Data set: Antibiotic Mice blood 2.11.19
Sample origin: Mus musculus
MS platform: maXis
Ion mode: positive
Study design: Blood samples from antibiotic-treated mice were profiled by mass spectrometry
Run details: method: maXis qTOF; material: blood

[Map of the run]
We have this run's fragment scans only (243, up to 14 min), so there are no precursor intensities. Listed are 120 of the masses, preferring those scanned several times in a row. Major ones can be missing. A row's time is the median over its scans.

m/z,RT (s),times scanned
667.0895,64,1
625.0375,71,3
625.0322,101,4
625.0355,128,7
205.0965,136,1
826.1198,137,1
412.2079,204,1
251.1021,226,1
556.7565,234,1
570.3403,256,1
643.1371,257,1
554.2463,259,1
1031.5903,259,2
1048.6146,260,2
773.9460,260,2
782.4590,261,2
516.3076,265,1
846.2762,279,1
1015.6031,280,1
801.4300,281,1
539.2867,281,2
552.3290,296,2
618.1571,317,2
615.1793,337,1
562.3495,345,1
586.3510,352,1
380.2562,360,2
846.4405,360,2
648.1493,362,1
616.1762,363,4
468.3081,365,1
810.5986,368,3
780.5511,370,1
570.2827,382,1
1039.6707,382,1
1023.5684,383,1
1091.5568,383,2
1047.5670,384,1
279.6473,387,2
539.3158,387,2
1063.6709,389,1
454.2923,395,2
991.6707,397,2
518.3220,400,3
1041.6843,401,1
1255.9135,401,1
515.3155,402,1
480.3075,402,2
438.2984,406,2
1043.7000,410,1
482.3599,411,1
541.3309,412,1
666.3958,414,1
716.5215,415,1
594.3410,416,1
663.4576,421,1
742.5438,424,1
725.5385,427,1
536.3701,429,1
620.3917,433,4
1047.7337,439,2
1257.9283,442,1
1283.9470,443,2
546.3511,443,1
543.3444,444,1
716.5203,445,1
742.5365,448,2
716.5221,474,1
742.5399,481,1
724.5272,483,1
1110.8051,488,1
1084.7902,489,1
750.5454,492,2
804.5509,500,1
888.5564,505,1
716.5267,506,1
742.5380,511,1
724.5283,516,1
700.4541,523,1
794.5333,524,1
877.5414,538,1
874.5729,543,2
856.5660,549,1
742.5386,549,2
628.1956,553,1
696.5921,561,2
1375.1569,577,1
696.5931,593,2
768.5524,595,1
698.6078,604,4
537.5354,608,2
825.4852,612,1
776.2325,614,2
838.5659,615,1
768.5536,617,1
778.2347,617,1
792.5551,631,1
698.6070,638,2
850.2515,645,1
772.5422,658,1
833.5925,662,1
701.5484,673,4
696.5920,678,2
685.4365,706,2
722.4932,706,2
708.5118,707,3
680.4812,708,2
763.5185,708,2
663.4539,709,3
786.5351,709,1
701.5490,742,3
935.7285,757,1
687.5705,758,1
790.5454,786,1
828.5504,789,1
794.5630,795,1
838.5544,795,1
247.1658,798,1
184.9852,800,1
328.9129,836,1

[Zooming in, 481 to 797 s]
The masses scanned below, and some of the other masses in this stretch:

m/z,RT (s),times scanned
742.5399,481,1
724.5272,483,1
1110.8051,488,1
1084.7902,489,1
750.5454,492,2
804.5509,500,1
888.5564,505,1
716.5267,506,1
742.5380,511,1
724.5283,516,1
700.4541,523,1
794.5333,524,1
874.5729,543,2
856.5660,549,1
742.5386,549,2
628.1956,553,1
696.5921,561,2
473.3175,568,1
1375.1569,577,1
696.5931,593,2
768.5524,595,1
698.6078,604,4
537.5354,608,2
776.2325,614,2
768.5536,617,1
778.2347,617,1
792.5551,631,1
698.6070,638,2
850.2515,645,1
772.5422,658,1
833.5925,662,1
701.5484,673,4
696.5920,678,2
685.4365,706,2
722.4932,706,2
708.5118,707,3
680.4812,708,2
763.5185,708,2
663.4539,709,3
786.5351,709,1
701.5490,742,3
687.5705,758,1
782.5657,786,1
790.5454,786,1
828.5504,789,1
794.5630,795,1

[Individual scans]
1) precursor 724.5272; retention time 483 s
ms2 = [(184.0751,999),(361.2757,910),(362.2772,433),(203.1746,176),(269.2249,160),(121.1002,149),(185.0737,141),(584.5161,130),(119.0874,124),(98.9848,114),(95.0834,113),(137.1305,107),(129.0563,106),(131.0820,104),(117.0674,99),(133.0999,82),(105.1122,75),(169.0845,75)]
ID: Ion formula C41H75NO7P+; adduct and structure open. Likely class: Glycerophospholipids.
Peak formulas, by exact mass:
  98.9848 H4O4P+
  121.1002 C9H13+
  133.0999 C10H13+
  169.0845 C9H13O3+
  269.2249 C20H29+
  584.5161 C35H71NO3P+

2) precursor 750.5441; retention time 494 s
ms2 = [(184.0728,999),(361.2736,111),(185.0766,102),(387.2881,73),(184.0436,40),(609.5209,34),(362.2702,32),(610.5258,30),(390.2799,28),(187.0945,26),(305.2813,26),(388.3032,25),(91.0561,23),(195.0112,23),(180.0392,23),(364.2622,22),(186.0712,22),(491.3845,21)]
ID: Ion formula C43H77NO7P+; adduct and structure open. Likely class: Glycerophospholipids.
Peak formulas, by exact mass:
  361.2736 C23H37O3+
  387.2881 C25H39O3+

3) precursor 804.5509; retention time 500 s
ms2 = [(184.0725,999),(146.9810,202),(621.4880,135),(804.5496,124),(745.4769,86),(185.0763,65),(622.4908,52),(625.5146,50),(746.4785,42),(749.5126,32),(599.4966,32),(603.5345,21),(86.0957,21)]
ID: Lipid PC 38:7 (C46H78NO8P, [M+H]+); chains and positions are not fixed.
Peak formulas, by exact mass:
  745.4769 C43H70O8P+
  804.5496 C46H79NO8P+ (precursor)

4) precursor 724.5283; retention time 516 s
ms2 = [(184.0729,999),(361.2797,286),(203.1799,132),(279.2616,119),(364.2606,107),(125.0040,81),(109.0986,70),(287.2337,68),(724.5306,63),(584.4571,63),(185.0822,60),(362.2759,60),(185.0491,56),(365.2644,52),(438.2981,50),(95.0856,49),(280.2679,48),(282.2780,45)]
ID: Ion formula C41H75NO7P+; adduct and structure open. Likely class: Glycerophospholipids.
Peak formulas, by exact mass:
  95.0856 C7H11+
  203.1799 C15H23+
  282.2780 C18H36NO+
  438.2981 C21H45NO6P+
  724.5306 C41H75NO7P+ (precursor)

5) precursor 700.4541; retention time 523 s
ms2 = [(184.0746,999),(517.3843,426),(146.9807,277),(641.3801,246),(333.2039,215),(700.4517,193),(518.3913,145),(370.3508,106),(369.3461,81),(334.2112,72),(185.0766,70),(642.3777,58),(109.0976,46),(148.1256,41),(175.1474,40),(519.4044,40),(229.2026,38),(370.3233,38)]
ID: Ion formula C35H68NNaO9P+; adduct and structure open.
Peak formulas, by exact mass:
  146.9807 C2H5NaO4P+
  175.1474 C13H19+
  641.3801 C32H59NaO9P+
  642.3777 C31H58NNaO9P+
  700.4517 C35H68NNaO9P+ (precursor)

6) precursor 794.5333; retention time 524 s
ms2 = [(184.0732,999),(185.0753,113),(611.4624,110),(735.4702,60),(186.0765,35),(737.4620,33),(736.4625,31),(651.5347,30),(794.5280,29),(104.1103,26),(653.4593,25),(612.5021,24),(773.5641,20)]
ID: Probably PC 36:6;O, C44H76NO9P, as [M+H]+.

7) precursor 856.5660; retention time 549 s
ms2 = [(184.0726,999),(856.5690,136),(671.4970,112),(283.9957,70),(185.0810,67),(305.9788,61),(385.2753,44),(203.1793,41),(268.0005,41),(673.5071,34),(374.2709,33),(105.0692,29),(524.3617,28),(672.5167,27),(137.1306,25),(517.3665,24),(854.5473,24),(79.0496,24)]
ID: Best ion formula, uncertain: C46H83NO11P+.
Peak formulas, by exact mass:
  185.0810 C9H13O4+
  203.1793 C15H23+
  268.0005 C10H7NO6P+
  283.9957 C10H7NO7P+
  856.5690 C46H83NO11P+ (precursor)

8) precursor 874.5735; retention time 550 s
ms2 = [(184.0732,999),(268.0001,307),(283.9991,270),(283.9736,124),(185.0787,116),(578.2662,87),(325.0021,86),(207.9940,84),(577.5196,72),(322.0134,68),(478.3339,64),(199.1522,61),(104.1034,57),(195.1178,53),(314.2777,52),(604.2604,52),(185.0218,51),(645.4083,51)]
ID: Best ion formula, uncertain: C46H85NO12P+. A better scan would help confirm this.
Peak formulas, by exact mass:
  195.1178 C15H15+
  268.0001 C10H7NO6P+
  283.9991 C3H11NO12P+
  577.5196 C37H69O4+
  578.2662 C26H45NO11P+
  645.4083 C34H62O9P+

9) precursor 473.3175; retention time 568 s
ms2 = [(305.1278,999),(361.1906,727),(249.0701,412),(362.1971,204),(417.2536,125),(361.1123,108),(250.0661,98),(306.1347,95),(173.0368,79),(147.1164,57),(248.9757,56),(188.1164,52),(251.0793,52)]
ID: C29H46O3P+; most likely C29H45O3P as [M+H]+. No structure assigned. Likely class: Benzene and substituted derivatives.
Peak formulas, by exact mass:
  147.1164 C11H15+
  305.1278 C17H22O3P+
  361.1906 C21H30O3P+
  417.2536 C25H38O3P+
Candidates for C29H45O3P [M+H]+, with the chance of each:
  25% CC(C)(C)c1ccc(OP(C)(=O)Oc2ccc(C(C)(C)C)cc2C(C)(C)C)c(C(C)(C)C)c1
  14% bis(2,4-ditert-butylphenyl) methyl phosphite, COP(Oc1ccc(C(C)(C)C)cc1C(C)(C)C)Oc1ccc(C(C)(C)C)cc1C(C)(C)C
  11% Cc1cc(C(C)(C)C)c(OP(O)Oc2ccc(C(C)(C)C)cc2C(C)(C)C)c(C(C)(C)C)c1
  50% not listed

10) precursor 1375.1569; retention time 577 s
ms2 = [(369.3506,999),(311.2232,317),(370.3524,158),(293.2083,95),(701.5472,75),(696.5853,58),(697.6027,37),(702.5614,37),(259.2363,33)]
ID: Tentatively the lipid CE 18:3;O2 (C45H74O4, [2M+NH4]+). Another ion of the same compound would help confirm this.
Peak formulas, by exact mass:
  293.2083 C18H29O3+
  369.3506 C27H45+

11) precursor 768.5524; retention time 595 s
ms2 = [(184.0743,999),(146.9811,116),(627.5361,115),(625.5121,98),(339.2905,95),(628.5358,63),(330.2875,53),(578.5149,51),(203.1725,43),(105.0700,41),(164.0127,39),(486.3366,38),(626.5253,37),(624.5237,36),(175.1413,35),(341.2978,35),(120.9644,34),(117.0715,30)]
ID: Ion formula C43H79NO8P+; adduct and structure open. Likely class: Glycerophospholipids.
Peak formulas, by exact mass:
  105.0700 C8H9+
  339.2905 C21H39O3+
  578.5149 C36H68NO4+
  627.5361 C41H71O4+

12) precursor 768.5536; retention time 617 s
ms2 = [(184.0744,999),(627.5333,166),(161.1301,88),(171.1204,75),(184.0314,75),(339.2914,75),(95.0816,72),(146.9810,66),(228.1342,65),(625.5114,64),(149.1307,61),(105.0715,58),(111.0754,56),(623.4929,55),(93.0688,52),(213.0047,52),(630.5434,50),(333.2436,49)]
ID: Ion formula C43H79NO8P+; adduct and structure open. Likely class: Glycerophospholipids.
Peak formulas, by exact mass:
  93.0688 C7H9+
  228.1342 C8H23NO4P+
  333.2436 C21H33O3+
  627.5333 C41H71O4+
  630.5434 C40H72NO4+

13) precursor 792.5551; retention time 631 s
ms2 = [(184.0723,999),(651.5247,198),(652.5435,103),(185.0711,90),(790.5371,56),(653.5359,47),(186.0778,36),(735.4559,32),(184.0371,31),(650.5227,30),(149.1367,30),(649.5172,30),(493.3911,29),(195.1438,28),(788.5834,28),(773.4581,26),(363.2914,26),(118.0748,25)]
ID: Ion formula C45H79NO8P+; adduct and structure open. Likely class: Glycerophospholipids.
Peak formulas, by exact mass:
  652.5435 C39H75NO4P+

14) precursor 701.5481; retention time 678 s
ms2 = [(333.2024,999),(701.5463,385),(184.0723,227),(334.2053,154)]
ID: C45H74NaO4+; most likely C45H74O4 as [M+Na]+. No structure assigned. Likely class: Steroids and steroid derivatives.

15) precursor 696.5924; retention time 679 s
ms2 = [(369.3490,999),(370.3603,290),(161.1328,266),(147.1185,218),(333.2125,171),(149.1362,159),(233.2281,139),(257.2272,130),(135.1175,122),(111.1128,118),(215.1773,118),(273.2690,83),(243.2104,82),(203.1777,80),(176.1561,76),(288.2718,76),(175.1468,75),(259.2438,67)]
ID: Probably CE 18:3;O2, C45H74O4, as [M+NH4]+.
Peak formulas, by exact mass:
  135.1175 C10H15+
  161.1328 C12H17+
  175.1468 C13H19+
  203.1777 C15H23+
  215.1773 C16H23+
  243.2104 C18H27+
  257.2272 C19H29+
  369.3490 C27H45+

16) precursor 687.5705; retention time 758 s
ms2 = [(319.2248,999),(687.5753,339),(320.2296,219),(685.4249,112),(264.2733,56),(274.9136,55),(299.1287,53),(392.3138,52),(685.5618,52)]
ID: Probably CE 18:2;O, C45H76O3, as [M+Na]+.

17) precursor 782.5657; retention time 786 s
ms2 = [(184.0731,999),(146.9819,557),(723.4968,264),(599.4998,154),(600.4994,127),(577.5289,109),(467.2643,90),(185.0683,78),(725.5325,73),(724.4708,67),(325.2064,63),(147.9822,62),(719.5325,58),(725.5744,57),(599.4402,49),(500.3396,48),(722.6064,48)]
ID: Ion formula C42H82NNaO8P+; adduct and structure open.
Peak formulas, by exact mass:
  146.9819 C2H5NaO4P+
  719.5325 C41H77NaO6P+
  723.4968 C39H73NaO8P+

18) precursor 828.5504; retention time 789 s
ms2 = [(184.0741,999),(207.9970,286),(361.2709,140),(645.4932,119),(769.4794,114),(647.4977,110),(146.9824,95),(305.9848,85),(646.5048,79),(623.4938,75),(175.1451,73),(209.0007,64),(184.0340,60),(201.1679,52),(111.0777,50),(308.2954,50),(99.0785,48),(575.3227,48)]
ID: Ion formula C48H79NO8P+; adduct and structure open.
Peak formulas, by exact mass:
  308.2954 C20H38NO+
  361.2709 C23H37O3+
  769.4794 C45H70O8P+

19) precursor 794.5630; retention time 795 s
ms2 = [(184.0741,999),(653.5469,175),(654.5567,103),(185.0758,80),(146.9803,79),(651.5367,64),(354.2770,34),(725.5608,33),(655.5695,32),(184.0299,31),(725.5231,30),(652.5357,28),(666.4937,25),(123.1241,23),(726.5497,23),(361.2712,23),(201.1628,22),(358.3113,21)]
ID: Ion formula C45H81NO8P+; adduct and structure open. Likely class: Glycerophospholipids.
Peak formulas, by exact mass:
  651.5367 C43H71O4+
  654.5567 C39H77NO4P+

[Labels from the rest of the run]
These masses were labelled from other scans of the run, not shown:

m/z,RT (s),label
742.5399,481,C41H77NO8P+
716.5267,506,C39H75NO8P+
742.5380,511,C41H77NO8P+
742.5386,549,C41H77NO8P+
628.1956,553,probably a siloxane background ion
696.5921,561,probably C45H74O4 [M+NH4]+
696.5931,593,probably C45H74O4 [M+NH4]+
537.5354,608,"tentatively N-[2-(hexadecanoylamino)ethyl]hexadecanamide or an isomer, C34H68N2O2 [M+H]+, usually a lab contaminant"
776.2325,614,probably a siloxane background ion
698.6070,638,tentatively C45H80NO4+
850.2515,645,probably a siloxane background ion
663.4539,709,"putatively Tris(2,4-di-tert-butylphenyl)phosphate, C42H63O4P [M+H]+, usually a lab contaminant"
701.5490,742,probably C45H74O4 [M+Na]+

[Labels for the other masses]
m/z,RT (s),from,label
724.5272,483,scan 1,C41H75NO7P+
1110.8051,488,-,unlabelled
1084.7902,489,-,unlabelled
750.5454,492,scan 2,C43H77NO7P+
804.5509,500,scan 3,"PC 38:7, C46H78NO8P [M+H]+"
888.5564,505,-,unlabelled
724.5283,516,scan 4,C41H75NO7P+
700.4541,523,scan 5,C35H68NNaO9P+
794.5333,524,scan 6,"likely PC 36:6;O, C44H76NO9P [M+H]+"
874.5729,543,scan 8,tentatively C46H85NO12P+
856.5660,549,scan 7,tentatively C46H83NO11P+
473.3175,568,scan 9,probably C29H45O3P [M+H]+
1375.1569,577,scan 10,"tentatively CE 18:3;O2, C45H74O4 [2M+NH4]+"
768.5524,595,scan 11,C43H79NO8P+
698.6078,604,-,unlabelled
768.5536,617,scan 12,C43H79NO8P+
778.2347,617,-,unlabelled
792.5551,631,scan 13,C45H79NO8P+
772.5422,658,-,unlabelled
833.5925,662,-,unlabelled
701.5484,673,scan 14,probably C45H74O4 [M+Na]+
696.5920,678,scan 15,"likely CE 18:3;O2, C45H74O4 [M+NH4]+"
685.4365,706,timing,"probably [M+Na]+ of the molecule that gives 663.4539 (putatively Tris(2,4-di-tert-butylphenyl)phosphate), usually a lab contaminant"
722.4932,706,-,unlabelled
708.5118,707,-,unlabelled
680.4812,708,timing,"probably [M+NH4]+ of the molecule that gives 663.4539 (putatively Tris(2,4-di-tert-butylphenyl)phosphate), usually a lab contaminant"
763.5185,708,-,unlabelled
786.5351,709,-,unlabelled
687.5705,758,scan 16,"likely CE 18:2;O, C45H76O3 [M+Na]+"
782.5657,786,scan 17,C42H82NNaO8P+
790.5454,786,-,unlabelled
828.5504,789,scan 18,C48H79NO8P+
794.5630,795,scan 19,C45H81NO8P+

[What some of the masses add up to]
- At 709 s, 3 masses probably come from one molecule, putatively Tris(2,4-di-tert-butylphenyl)phosphate (C42H63O4P), usually a lab contaminant: 663.4539 [M+H]+, 685.4365 [M+Na]+ and 680.4812 [M+NH4]+.